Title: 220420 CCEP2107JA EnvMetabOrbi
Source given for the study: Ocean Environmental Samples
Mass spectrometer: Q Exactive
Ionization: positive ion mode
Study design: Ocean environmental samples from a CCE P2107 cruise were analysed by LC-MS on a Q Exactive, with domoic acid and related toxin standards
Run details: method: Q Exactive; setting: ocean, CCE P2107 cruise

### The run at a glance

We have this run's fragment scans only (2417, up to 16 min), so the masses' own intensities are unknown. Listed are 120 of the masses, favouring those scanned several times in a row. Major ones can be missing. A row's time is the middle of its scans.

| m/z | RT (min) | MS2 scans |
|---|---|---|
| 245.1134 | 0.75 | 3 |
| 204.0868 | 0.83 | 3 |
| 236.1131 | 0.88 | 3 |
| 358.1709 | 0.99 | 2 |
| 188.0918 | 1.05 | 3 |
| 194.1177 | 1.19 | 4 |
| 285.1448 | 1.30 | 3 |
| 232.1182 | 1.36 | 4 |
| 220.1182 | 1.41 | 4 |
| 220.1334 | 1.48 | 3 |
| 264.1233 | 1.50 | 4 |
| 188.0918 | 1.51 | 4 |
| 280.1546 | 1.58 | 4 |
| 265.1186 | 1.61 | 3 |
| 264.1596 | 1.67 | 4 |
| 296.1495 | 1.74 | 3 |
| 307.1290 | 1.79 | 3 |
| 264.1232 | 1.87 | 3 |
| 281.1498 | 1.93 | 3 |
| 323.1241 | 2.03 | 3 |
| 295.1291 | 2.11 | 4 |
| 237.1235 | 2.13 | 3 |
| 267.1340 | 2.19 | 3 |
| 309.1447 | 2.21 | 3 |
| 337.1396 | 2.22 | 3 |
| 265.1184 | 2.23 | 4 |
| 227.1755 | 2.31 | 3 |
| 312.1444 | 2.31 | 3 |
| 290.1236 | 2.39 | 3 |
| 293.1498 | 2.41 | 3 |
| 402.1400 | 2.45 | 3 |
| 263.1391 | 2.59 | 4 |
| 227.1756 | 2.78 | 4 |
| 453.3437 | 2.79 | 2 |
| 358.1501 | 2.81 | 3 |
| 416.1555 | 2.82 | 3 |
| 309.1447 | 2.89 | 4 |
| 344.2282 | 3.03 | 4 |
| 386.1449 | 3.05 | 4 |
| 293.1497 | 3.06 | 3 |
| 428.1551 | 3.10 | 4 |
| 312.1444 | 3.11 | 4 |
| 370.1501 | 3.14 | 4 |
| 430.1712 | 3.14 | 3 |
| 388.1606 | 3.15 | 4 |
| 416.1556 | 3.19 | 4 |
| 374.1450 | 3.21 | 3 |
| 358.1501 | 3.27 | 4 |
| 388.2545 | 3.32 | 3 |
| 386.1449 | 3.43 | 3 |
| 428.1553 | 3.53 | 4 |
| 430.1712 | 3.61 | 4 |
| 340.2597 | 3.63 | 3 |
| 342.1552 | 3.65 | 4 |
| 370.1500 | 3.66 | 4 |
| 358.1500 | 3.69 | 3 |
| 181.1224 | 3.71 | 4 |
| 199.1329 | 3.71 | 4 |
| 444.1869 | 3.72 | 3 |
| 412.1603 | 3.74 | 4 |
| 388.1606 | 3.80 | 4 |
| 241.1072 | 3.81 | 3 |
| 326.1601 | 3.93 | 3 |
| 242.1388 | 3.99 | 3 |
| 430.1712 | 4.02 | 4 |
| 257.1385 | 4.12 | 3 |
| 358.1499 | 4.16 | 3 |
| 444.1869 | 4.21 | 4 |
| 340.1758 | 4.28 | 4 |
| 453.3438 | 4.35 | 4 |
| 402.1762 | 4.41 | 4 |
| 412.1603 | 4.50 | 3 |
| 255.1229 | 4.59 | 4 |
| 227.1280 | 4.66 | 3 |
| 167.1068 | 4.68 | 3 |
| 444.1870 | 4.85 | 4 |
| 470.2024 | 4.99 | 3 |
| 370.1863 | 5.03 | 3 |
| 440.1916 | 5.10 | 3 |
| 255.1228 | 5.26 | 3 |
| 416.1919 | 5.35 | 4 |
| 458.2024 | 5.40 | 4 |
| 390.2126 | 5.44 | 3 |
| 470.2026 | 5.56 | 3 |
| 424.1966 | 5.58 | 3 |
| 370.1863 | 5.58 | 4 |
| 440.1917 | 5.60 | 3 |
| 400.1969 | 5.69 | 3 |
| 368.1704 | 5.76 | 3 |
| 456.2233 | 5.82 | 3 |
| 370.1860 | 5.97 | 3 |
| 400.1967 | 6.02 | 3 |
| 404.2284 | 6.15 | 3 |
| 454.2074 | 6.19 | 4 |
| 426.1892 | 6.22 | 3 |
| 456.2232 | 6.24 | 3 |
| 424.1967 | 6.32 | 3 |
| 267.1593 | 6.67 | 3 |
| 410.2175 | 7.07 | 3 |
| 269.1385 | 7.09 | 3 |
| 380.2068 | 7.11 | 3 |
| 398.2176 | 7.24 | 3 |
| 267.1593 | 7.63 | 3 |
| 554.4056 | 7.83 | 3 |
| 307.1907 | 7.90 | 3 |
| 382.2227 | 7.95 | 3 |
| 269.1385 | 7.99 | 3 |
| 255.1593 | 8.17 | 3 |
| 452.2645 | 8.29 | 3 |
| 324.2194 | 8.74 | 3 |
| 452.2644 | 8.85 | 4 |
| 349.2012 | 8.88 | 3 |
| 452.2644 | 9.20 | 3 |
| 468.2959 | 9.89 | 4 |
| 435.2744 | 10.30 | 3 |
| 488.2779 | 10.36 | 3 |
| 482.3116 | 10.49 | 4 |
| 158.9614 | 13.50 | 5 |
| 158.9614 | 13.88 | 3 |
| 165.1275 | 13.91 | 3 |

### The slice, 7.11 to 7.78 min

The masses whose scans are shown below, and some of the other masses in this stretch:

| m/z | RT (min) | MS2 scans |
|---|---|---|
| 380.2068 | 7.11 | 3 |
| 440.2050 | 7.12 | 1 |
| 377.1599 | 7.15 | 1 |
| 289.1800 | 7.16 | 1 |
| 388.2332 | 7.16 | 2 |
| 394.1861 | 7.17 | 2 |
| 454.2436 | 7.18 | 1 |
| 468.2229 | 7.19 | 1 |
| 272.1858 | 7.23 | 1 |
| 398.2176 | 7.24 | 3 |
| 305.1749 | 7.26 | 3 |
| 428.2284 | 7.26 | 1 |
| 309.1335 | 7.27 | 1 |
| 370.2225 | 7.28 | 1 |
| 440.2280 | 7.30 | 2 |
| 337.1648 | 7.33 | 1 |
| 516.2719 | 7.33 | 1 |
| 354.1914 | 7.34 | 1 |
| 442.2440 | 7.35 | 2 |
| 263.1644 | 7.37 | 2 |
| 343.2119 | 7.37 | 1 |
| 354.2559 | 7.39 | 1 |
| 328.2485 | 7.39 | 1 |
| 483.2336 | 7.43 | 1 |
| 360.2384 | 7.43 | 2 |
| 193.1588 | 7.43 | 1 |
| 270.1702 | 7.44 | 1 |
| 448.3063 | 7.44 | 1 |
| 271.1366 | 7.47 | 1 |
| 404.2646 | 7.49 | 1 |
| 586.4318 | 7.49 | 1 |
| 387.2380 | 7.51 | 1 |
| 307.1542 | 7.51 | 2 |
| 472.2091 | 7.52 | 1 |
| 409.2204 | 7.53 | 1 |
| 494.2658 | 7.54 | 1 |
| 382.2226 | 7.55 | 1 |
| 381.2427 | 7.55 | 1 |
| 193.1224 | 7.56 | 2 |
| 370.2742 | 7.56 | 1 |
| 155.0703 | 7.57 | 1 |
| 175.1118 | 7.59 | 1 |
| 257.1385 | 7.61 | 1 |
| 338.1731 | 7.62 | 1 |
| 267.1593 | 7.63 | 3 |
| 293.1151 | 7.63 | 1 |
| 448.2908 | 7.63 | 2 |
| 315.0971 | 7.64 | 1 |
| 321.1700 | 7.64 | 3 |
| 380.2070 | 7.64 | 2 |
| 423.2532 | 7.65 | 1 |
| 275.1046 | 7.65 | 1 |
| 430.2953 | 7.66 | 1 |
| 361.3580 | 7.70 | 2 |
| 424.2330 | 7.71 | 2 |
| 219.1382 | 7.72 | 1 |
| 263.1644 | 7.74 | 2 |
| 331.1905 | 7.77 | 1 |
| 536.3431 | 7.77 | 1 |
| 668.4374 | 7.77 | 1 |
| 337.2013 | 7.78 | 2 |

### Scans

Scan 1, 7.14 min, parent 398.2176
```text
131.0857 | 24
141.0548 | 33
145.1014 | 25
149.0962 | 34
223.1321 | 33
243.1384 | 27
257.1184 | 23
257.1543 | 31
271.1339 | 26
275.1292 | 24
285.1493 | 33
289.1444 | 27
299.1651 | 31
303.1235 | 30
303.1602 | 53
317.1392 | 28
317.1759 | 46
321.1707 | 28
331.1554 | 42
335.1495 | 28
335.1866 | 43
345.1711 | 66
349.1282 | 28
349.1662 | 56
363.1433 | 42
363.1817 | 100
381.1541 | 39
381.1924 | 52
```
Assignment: Ion C20H32NO7+, likely [M+NH4]+ of C20H28O7; structure open.
Assigned peaks: 141.0548 C7H9O3+ | 223.1321 C13H19O3+ | 257.1543 C17H21O2+ | 271.1339 C17H19O3+ | 285.1493 C18H21O3+ | 289.1444 C17H21O4+ | 299.1651 C19H23O3+ | 303.1235 C17H19O5+ | 303.1602 C18H23O4+ | 317.1392 C18H21O5+ | 317.1759 C19H25O4+ | 321.1707 C18H25O5+ loss of C2H7NO2 | 335.1495 C18H23O6+ | 335.1866 C19H27O5+ loss of CH5NO2

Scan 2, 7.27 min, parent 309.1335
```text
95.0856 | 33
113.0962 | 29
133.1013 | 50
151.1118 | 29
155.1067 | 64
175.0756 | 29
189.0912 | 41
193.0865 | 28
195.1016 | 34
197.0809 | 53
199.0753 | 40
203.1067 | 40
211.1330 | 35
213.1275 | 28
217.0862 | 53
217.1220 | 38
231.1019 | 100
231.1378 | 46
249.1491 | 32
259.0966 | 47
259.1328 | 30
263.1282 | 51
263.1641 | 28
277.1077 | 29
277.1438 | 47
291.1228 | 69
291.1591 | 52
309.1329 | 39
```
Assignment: Ion C16H21O6+, likely [M+H]+ of C16H20O6; structure open.
Assigned peaks: 95.0856 C7H11+ | 113.0962 C7H13O+ | 151.1118 C10H15O+ | 155.1067 C9H15O2+ | 175.0756 C11H11O2+ | 189.0912 C12H13O2+ | 193.0865 C11H13O3+ | 195.1016 C11H15O3+ | 197.0809 C10H13O4+ | 199.0753 C13H11O2+ | 203.1067 C13H15O2+ | 211.1330 C12H19O3+ loss of C4H2O3 | 213.1275 C15H17O+ loss of CH4O5 | 217.0862 C13H13O3+ loss of C3H8O3 | 217.1220 C14H17O2+ loss of C2H4O4 | 231.1019 C14H15O3+ loss of C2H6O3 | 231.1378 C15H19O2+ loss of CH2O4 | 259.0966 C15H15O4+ | 263.1282 C15H19O4+ loss of CH2O2 | 277.1077 C15H17O5+ loss of CH4O | 291.1228 C16H19O5+ loss of H2O | 309.1329 C16H21O6+ precursor

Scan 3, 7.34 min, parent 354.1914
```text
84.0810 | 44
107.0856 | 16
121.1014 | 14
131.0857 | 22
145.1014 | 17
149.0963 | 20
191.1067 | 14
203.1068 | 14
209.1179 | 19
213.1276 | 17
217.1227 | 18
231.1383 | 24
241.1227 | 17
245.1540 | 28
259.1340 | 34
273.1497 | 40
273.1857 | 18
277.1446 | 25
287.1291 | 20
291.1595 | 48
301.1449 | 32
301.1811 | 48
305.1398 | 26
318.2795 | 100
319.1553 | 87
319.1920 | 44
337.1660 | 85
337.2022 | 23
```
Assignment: The ion is C18H28NO6+.
Assigned peaks: 107.0856 C8H11+ | 191.1067 C12H15O2+ | 203.1068 C13H15O2+ | 209.1179 C12H17O3+ | 213.1276 C15H17O+ | 217.1227 C14H17O2+ | 231.1383 C15H19O2+ | 241.1227 C16H17O2+ | 245.1540 C16H21O2+ | 259.1340 C16H19O3+ | 273.1497 C17H21O3+ | 277.1446 C16H21O4+ loss of C2H7NO2 | 291.1595 C17H23O4+ loss of CH5NO2 | 319.1553 C18H23O5+ loss of H2O + NH3

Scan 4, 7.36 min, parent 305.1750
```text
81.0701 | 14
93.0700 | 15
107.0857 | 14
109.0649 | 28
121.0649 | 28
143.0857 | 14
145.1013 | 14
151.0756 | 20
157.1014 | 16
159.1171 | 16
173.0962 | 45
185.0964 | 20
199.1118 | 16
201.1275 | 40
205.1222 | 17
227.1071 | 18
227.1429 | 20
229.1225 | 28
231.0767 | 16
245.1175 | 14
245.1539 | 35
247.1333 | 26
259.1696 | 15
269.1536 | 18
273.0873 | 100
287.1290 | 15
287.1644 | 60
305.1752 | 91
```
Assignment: The ion is C18H25O4+.
Assigned peaks: 81.0701 C6H9+ | 93.0700 C7H9+ | 107.0857 C8H11+ | 109.0649 C7H9O+ | 121.0649 C8H9O+ | 143.0857 C11H11+ | 151.0756 C9H11O2+ | 157.1014 C12H13+ | 159.1171 C12H15+ | 173.0962 C12H13O+ | 185.0964 C13H13O+ | 199.1118 C14H15O+ | 201.1275 C14H17O+ | 205.1222 C13H17O2+ | 227.1071 C15H15O2+ | 227.1429 C16H19O+ loss of C2H6O3 | 229.1225 C15H17O2+ loss of C3H8O2 | 245.1175 C15H17O3+ loss of C3H8O | 245.1539 C16H21O2+ loss of C2H4O2 | 247.1333 C15H19O3+ loss of C3H6O | 259.1696 C17H23O2+ loss of CH2O2 | 269.1536 C18H21O2+ loss of 2 H2O | 287.1644 C18H23O3+ loss of H2O | 305.1752 C18H25O4+ precursor

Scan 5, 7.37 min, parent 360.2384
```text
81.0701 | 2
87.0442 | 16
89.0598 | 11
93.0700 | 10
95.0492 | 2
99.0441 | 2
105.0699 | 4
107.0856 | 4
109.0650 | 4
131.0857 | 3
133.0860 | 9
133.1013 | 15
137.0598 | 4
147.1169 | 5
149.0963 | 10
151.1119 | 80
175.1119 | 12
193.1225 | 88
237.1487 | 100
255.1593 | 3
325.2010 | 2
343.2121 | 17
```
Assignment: Tentative composition C18H34NO6+.
Assigned peaks: 87.0442 C4H7O2+ | 89.0598 C4H9O2+ | 93.0700 C7H9+ | 107.0856 C8H11+ | 147.1169 C11H15+ | 151.1119 C10H15O+ | 175.1119 C12H15O+ | 193.1225 C12H17O2+ | 343.2121 C18H31O6+ loss of NH3

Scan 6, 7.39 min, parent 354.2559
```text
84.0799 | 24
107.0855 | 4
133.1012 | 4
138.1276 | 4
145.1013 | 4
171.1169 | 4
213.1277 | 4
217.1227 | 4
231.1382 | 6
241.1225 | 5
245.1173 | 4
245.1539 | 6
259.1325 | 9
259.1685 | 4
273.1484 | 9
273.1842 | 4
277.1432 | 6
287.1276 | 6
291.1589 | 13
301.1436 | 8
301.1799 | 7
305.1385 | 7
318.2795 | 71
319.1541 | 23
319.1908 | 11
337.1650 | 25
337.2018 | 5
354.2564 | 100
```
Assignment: Mass differences fit HCl to 318.2795. Fragments with one fitting formula: 171.1169 C13H15+, 107.0855 C8H11+. No formula scored well. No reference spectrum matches.

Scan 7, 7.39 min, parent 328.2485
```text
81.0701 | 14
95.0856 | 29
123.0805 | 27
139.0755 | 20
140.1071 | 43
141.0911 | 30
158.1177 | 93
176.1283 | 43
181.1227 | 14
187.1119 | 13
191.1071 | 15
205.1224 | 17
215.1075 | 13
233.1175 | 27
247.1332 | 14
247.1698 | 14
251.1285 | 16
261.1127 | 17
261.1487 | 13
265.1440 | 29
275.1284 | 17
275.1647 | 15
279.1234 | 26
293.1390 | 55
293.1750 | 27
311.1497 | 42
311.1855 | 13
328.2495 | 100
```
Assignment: Fragments with one fitting formula: 158.1177 C8H16NO2+, 141.0911 C8H13O2+, 140.1071 C8H14NO+, 139.0755 C8H11O2+, 123.0805 C8H11O+, 95.0856 C7H11+, 81.0701 C6H9+. No formula scored well. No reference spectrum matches.

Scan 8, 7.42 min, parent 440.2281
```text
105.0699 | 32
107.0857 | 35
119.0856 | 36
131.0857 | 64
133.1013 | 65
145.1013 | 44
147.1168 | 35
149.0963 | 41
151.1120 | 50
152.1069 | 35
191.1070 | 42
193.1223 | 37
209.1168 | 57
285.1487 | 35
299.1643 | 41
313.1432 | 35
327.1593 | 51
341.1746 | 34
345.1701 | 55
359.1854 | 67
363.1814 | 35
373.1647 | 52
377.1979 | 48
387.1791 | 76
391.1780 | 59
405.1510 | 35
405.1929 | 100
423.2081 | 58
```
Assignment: The ion is C22H34NO8+.
Assigned peaks: 105.0699 C8H9+ | 107.0857 C8H11+ | 119.0856 C9H11+ | 147.1168 C11H15+ | 151.1120 C10H15O+ | 152.1069 C9H14NO+ | 191.1070 C12H15O2+ | 193.1223 C12H17O2+ | 209.1168 C12H17O3+ | 299.1643 C19H23O3+ | 313.1432 C19H21O4+ | 327.1593 C20H23O4+ | 341.1746 C21H25O4+ | 345.1701 C20H25O5+ | 359.1854 C21H27O5+ | 363.1814 C20H27O6+ loss of C2H7NO2 | 373.1647 C21H25O6+

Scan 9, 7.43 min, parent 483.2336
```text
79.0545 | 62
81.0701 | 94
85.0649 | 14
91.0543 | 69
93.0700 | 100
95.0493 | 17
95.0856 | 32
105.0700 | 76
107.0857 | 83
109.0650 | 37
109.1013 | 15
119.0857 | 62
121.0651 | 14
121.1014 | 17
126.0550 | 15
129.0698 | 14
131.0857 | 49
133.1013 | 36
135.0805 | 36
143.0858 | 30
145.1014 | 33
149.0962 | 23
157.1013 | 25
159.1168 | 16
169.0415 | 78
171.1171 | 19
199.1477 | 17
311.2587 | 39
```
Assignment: Tentative composition C23H35N2O9+. This ion alone may not settle the call.
Assigned peaks: 79.0545 C6H7+ | 81.0701 C6H9+ | 85.0649 C5H9O+ | 91.0543 C7H7+ | 93.0700 C7H9+ | 95.0493 C6H7O+ | 95.0856 C7H11+ | 105.0700 C8H9+ | 107.0857 C8H11+ | 109.0650 C7H9O+ | 109.1013 C8H13+ | 119.0857 C9H11+ | 121.0651 C8H9O+ | 126.0550 C6H8NO2+ | 129.0698 C10H9+ | 135.0805 C9H11O+ | 143.0858 C11H11+ | 157.1013 C12H13+ | 159.1168 C12H15+ | 171.1171 C13H15+ | 199.1477 C15H19+

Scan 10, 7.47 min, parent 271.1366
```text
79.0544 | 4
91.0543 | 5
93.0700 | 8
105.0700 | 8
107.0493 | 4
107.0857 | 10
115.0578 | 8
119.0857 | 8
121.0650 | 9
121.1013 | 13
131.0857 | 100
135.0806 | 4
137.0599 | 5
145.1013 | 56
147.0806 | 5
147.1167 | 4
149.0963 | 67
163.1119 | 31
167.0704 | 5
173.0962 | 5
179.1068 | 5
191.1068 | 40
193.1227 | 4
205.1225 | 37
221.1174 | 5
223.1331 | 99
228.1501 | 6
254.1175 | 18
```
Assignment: Tentative composition C14H23O3S+.
Assigned peaks: 91.0543 C7H7+ | 93.0700 C7H9+ | 105.0700 C8H9+ | 107.0857 C8H11+ | 115.0578 C6H11S+ | 119.0857 C9H11+ | 121.0650 C8H9O+ | 135.0806 C9H11O+ | 137.0599 C8H9O2+ | 147.0806 C10H11O+ | 147.1167 C11H15+ | 163.1119 C11H15O+ | 167.0704 C9H11O3+ | 173.0962 C12H13O+ | 179.1068 C11H15O2+ loss of C3H8OS | 191.1068 C12H15O2+ | 193.1227 C12H17O2+ loss of C2H6OS | 205.1225 C13H17O2+ | 221.1174 C13H17O3+ | 223.1331 C13H19O3+ loss of CH4S

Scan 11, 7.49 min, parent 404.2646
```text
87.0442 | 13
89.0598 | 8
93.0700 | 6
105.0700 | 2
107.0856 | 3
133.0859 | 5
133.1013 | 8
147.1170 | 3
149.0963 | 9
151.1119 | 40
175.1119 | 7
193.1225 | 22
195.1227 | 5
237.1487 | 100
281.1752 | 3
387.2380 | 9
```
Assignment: Ion C20H38NO7+, likely [M+NH4]+ of C20H34O7; structure open. Much of the strong signal is not assigned to this ion.

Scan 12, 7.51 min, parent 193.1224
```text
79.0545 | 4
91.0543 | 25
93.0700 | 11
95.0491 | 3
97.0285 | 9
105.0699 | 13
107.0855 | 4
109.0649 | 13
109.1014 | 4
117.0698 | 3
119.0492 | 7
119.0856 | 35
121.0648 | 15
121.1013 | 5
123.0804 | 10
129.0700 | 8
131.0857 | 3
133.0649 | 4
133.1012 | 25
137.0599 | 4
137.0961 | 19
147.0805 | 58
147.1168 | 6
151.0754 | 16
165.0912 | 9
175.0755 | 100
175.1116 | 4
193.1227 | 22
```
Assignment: The ion is C12H17O2+. Possibly formed in the source.
Assigned peaks: 91.0543 C7H7+ | 93.0700 C7H9+ | 97.0285 C5H5O2+ loss of C7H12 | 105.0699 C8H9+ loss of C4H8O2 | 107.0855 C8H11+ loss of C4H6O2 | 109.0649 C7H9O+ loss of C5H8O | 119.0492 C8H7O+ loss of C4H10O | 119.0856 C9H11+ loss of C3H6O2 | 121.0648 C8H9O+ loss of C4H8O | 123.0804 C8H11O+ loss of C4H6O | 129.0700 C10H9+ | 133.0649 C9H9O+ loss of C3H8O | 137.0599 C8H9O2+ loss of C4H8 | 137.0961 C9H13O+ loss of C3H4O | 147.0805 C10H11O+ loss of C2H6O | 147.1168 C11H15+ loss of CH2O2 | 151.0754 C9H11O2+ loss of C3H6 | 165.0912 C10H13O2+ loss of C2H4 | 193.1227 C12H17O2+ precursor

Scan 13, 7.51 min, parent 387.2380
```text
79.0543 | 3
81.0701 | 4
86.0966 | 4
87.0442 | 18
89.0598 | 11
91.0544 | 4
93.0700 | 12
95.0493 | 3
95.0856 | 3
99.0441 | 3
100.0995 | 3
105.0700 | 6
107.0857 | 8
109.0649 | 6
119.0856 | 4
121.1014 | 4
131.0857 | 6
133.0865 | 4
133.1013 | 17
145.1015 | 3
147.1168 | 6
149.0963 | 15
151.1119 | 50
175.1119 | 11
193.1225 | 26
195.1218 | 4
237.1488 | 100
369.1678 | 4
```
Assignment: Appears at about the same time as scan 11, and together they fit one molecule, C20H34O7, as [M+NH4]+ there and [M+H]+ here. Tentatively CCC=CCC1C(=O)CCC1CC(=O)OCCOCCOCCOCCO or a related isomer (C20H34O7, [M+H]+). Class: Fatty Acyls.
Assigned peaks: 81.0701 C6H9+ | 87.0442 C4H7O2+ | 89.0598 C4H9O2+ | 93.0700 C7H9+ | 105.0700 C8H9+ | 107.0857 C8H11+ | 109.0649 C7H9O+ | 147.1168 C11H15+ | 151.1119 C10H15O+ | 175.1119 C12H15O+ | 193.1225 C12H17O2+ | 237.1488 C14H21O3+
Structure candidates for C20H34O7 [M+H]+, most likely first: CCC=CCC1C(=O)CCC1CC(=O)OCCOCCOCCOCCO 35% | other 65%

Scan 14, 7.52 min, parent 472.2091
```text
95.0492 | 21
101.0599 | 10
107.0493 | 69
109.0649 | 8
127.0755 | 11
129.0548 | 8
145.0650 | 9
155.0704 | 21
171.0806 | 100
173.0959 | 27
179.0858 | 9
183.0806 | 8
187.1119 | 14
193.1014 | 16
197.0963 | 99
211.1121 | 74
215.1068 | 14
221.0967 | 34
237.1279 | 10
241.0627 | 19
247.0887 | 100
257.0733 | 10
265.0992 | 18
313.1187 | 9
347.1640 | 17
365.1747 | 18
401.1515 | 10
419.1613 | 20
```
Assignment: Tentative composition C23H35ClNO7+.
Assigned peaks: 95.0492 C6H7O+ | 101.0599 C5H9O2+ | 107.0493 C7H7O+ | 109.0649 C7H9O+ | 127.0755 C7H11O2+ | 129.0548 C6H9O3+ | 145.0650 C10H9O+ | 155.0704 C8H11O3+ | 171.0806 C12H11O+ | 173.0959 C12H13O+ | 179.0858 C14H11+ | 183.0806 C13H11O+ | 187.1119 C13H15O+ | 193.1014 C15H13+ | 197.0963 C14H13O+ | 211.1121 C15H15O+ | 215.1068 C14H15O2+ | 221.0967 C16H13O+ | 237.1279 C17H17O+ | 241.0627 C12H14ClO3+ | 247.0887 C15H16ClO+ | 257.0733 C16H14ClO+ | 265.0992 C15H18ClO2+ | 347.1640 C20H26ClNO2+• | 365.1747 C20H28ClNO3+• | 401.1515 C23H26ClO4+ | 419.1613 C23H28ClO5+ loss of 2 H2O + NH3

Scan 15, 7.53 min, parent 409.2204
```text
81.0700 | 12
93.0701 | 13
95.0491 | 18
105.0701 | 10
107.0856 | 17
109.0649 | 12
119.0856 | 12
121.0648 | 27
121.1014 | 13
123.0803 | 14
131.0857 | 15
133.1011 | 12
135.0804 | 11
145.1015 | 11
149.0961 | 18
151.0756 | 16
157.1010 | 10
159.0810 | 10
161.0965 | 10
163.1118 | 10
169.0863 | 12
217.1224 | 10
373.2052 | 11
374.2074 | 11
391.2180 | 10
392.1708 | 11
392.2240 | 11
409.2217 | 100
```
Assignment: Appears at about the same time as scan 13, and together they fit one molecule, C20H34O7, as [M+H]+ there and [M+Na]+ here. Without that clue: Ion C22H33O7+, likely [M+H]+ of C22H32O7; structure open.
Assigned peaks: 81.0700 C6H9+ | 93.0701 C7H9+ | 95.0491 C6H7O+ | 105.0701 C8H9+ | 107.0856 C8H11+ | 109.0649 C7H9O+ | 119.0856 C9H11+ | 121.0648 C8H9O+ | 123.0803 C8H11O+ | 135.0804 C9H11O+ | 151.0756 C9H11O2+ | 157.1010 C12H13+ | 159.0810 C11H11O+ | 161.0965 C11H13O+ | 163.1118 C11H15O+ | 169.0863 C9H13O3+ | 217.1224 C14H17O2+ | 409.2217 C22H33O7+ precursor

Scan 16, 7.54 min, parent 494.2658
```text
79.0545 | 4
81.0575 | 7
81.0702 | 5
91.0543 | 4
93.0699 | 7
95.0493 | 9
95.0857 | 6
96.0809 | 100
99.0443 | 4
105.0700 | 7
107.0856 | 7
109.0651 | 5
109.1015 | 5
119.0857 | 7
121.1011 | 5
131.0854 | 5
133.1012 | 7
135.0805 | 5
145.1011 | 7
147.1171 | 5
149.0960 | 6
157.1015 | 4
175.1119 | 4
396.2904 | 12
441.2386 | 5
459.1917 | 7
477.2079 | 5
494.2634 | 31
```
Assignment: Fragments with one fitting formula: 135.0805 C9H11O+, 119.0857 C9H11+, 109.0651 C7H9O+, 107.0856 C8H11+, 105.0700 C8H9+, 96.0809 C6H10N+, 95.0857 C7H11+, 95.0493 C6H7O+, 93.0699 C7H9+, 81.0702 C6H9+. No formula scored well. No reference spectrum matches.

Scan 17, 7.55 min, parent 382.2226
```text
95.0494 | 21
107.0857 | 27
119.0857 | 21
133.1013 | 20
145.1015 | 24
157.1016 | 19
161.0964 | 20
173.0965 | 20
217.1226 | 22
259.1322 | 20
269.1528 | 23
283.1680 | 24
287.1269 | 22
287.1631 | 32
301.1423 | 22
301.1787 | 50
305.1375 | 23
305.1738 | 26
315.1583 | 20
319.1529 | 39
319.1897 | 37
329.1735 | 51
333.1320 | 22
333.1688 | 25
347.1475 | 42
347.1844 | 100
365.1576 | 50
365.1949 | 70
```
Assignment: Ion C20H32NO6+, likely [M+NH4]+ of C20H28O6; structure open.

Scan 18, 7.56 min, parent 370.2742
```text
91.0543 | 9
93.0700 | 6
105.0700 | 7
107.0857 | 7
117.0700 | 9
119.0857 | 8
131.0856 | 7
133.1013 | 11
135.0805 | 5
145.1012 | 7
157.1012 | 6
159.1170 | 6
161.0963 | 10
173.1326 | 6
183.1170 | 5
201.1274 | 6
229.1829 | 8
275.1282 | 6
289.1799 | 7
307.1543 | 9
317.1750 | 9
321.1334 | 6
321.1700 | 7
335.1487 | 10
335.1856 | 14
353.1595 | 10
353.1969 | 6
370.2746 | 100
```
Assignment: Tentative composition C24H36NO2+.
Assigned peaks: 91.0543 C7H7+ | 93.0700 C7H9+ | 105.0700 C8H9+ | 107.0857 C8H11+ | 117.0700 C9H9+ | 119.0857 C9H11+ | 135.0805 C9H11O+ | 157.1012 C12H13+ | 159.1170 C12H15+ | 161.0963 C11H13O+ | 173.1326 C13H17+ | 183.1170 C14H15+ | 201.1274 C14H17O+ | 229.1829 C16H23N+• | 370.2746 C24H36NO2+ precursor

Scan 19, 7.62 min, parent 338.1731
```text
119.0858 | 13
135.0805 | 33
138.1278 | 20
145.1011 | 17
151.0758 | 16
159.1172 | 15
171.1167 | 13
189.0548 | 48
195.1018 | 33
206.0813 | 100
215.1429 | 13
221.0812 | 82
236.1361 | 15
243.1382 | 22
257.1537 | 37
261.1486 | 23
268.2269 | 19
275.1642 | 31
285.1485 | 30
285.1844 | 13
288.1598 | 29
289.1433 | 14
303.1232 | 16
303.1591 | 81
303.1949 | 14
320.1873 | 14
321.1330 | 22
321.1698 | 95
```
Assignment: Likely calcium adduct ion: CaC13H29N3O3Na+.

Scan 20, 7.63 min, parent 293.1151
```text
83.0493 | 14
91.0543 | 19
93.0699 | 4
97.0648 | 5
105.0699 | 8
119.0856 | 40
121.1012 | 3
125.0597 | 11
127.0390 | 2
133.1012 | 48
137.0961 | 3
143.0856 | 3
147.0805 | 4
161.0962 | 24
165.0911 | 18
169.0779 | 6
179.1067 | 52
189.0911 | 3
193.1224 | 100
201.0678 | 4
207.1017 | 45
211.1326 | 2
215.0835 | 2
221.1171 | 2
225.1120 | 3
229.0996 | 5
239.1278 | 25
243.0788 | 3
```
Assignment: Tentative composition C13H22ClO5+.
Assigned peaks: 83.0493 C5H7O+ | 91.0543 C7H7+ | 97.0648 C6H9O+ | 105.0699 C8H9+ | 119.0856 C9H11+ | 125.0597 C7H9O2+ | 147.0805 C10H11O+ | 161.0962 C11H13O+ | 165.0911 C10H13O2+ | 169.0779 C10H14Cl+ | 179.1067 C11H15O2+ | 193.1224 C12H17O2+ | 201.0678 C10H14ClO2+ loss of C3H8O3 | 207.1017 C12H15O3+ | 229.0996 C12H18ClO2+ loss of CH2O2 + H2O | 239.1278 C13H19O4+

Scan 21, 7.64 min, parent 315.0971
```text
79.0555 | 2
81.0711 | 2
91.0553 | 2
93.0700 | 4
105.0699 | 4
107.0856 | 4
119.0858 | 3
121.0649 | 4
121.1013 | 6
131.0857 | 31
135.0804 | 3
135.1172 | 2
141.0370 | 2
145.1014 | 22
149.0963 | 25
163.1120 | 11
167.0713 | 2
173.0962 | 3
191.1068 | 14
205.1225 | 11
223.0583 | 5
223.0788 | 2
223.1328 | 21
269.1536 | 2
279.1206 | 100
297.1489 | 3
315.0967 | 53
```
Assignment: Tentative composition C13H21ClNaO5+.
Assigned peaks: 93.0700 C7H9+ | 163.1120 C11H15O+ | 191.1068 C12H15O2+ | 205.1225 C13H17O2+ | 223.0583 C9H12NaO5+ loss of C4H9Cl | 223.1328 C13H19O3+ | 279.1206 C13H20NaO5+ loss of HCl | 315.0967 C13H21ClNaO5+ precursor

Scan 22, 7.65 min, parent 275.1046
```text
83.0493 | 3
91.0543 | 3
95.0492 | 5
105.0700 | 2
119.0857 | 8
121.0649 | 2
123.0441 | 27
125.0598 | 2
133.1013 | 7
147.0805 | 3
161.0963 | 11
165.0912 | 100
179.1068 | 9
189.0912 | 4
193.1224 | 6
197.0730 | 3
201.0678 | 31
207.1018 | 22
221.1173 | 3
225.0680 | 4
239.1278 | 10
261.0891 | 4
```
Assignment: Ion C13H20ClO4+, likely [M+H]+ of C13H19ClO4; structure open.
Assigned peaks: 95.0492 C6H7O+ | 119.0857 C9H11+ | 123.0441 C7H7O2+ | 161.0963 C11H13O+ | 165.0912 C10H13O2+ | 179.1068 C11H15O2+ loss of C2H5ClO2 | 189.0912 C12H13O2+ | 193.1224 C12H17O2+ loss of CH3ClO2 | 201.0678 C10H14ClO2+ loss of C3H6O2 | 207.1018 C12H15O3+ | 225.0680 C12H14ClO2+ | 239.1278 C13H19O4+ loss of HCl

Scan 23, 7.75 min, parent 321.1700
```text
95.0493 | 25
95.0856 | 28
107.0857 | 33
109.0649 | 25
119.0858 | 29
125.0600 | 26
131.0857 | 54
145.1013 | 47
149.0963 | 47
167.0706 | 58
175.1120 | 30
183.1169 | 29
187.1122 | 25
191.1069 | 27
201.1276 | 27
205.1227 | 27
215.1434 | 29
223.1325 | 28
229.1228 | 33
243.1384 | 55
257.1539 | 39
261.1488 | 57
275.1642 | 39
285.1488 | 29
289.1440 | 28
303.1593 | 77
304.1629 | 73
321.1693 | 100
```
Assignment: Ion C18H25O5+, likely [M+H]+ of C18H24O5; structure open.
Assigned peaks: 95.0493 C6H7O+ | 95.0856 C7H11+ | 107.0857 C8H11+ | 109.0649 C7H9O+ | 119.0858 C9H11+ | 125.0600 C7H9O2+ | 167.0706 C9H11O3+ | 175.1120 C12H15O+ | 183.1169 C14H15+ | 187.1122 C13H15O+ | 191.1069 C12H15O2+ | 201.1276 C14H17O+ | 205.1227 C13H17O2+ | 215.1434 C15H19O+ | 223.1325 C13H19O3+ loss of C5H6O2 | 229.1228 C15H17O2+ loss of C3H8O3 | 243.1384 C16H19O2+ loss of C2H6O3 | 257.1539 C17H21O2+ loss of CH2O2 + H2O | 261.1488 C16H21O3+ loss of C2H4O2 | 275.1642 C17H23O3+ loss of CH2O2 | 285.1488 C18H21O3+ loss of 2 H2O | 289.1440 C17H21O4+ loss of CH4O | 303.1593 C18H23O4+ loss of H2O | 321.1693 C18H25O5+ precursor

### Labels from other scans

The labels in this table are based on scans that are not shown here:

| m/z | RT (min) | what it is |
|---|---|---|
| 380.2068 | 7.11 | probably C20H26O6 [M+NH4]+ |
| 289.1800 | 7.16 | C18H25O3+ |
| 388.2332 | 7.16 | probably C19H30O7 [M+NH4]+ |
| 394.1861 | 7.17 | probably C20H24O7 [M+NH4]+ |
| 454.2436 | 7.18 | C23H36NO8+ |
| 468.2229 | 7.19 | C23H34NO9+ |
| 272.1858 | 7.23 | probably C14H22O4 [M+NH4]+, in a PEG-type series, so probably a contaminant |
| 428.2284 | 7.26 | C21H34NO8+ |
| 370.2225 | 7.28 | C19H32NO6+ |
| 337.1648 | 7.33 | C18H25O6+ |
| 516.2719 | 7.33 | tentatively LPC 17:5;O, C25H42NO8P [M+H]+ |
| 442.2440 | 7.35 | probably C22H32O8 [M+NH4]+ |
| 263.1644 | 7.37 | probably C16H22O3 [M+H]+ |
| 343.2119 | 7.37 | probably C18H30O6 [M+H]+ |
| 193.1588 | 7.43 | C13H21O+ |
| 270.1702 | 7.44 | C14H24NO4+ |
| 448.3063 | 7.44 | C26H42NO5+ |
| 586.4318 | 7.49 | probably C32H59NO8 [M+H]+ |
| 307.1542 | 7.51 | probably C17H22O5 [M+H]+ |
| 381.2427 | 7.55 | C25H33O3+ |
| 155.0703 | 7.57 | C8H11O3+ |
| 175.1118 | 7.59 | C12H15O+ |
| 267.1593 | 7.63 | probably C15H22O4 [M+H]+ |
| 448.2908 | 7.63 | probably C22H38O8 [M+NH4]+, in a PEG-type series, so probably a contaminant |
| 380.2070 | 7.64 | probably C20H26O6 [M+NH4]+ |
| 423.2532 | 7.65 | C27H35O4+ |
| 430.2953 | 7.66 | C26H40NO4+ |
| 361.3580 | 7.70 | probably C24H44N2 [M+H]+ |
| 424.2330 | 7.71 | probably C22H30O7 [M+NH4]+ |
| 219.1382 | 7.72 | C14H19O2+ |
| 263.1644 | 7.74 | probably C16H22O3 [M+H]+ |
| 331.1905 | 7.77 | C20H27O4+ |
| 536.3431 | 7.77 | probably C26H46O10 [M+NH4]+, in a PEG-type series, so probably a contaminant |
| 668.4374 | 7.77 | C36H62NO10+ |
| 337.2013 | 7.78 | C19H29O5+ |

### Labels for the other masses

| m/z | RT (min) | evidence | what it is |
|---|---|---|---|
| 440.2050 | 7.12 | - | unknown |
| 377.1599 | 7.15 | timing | probably [M+H]+ of the molecule that gives 394.1861 (C20H24O7) |
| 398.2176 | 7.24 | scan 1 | probably C20H28O7 [M+NH4]+ |
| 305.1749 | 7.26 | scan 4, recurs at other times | C18H25O4+ (perhaps background, or a peak's tail) |
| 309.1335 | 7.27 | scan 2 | probably C16H20O6 [M+H]+ |
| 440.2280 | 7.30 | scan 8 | C22H34NO8+ |
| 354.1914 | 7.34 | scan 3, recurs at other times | C18H28NO6+ (perhaps background, or a peak's tail) |
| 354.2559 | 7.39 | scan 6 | unknown |
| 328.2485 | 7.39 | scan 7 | unknown |
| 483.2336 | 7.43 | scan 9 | tentatively C23H35N2O9+ |
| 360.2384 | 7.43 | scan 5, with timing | probably [M+NH4]+ of the molecule that gives 343.2119 (C18H30O6) |
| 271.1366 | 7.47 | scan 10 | tentatively C14H23O3S+ |
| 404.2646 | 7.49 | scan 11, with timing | probably [M+NH4]+ of the molecule that gives 387.2380 (tentatively CCC=CCC1C(=O)CCC1CC(=O)OCCOCCOCCOCCO or an isomer), usually a lab contaminant |
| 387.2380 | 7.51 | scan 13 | tentatively CCC=CCC1C(=O)CCC1CC(=O)OCCOCCOCCOCCO or an isomer, C20H34O7 [M+H]+, usually a lab contaminant |
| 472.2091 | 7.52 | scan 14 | tentatively C23H35ClNO7+ |
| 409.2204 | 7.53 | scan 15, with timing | probably C22H32O7 [M+H]+, though it may just be [M+Na]+ of the molecule that gives 387.2380 (tentatively CCC=CCC1C(=O)CCC1CC(=O)OCCOCCOCCOCCO or an isomer), usually a lab contaminant |
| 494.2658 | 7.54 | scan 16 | unknown |
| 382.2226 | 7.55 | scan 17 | probably C20H28O6 [M+NH4]+ |
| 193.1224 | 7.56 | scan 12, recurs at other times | C12H17O2+ (perhaps background, or a peak's tail) |
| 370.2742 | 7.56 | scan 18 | tentatively C24H36NO2+ |
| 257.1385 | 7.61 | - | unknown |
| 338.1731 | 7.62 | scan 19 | probably a calcium adduct ion |
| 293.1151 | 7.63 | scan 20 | tentatively C13H22ClO5+ |
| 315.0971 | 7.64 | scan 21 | tentatively C13H21ClNaO5+ |
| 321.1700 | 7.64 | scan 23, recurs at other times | probably C18H24O5 [M+H]+ (perhaps background, or a peak's tail) |
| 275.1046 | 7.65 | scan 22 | probably C13H19ClO4 [M+H]+ |

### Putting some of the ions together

- At 7.17 min, 2 masses probably come from one molecule, C20H24O7: 394.1861 [M+NH4]+ and 377.1599 [M+H]+.
- At 7.37 min, 2 masses probably come from one molecule, C18H30O6: 343.2119 [M+H]+ and 360.2384 [M+NH4]+.
- At 7.51 min, 2 masses probably come from one molecule, tentatively CCC=CCC1C(=O)CCC1CC(=O)OCCOCCOCCOCCO or an isomer (C20H34O7), usually a lab contaminant: 387.2380 [M+H]+ and 404.2646 [M+NH4]+.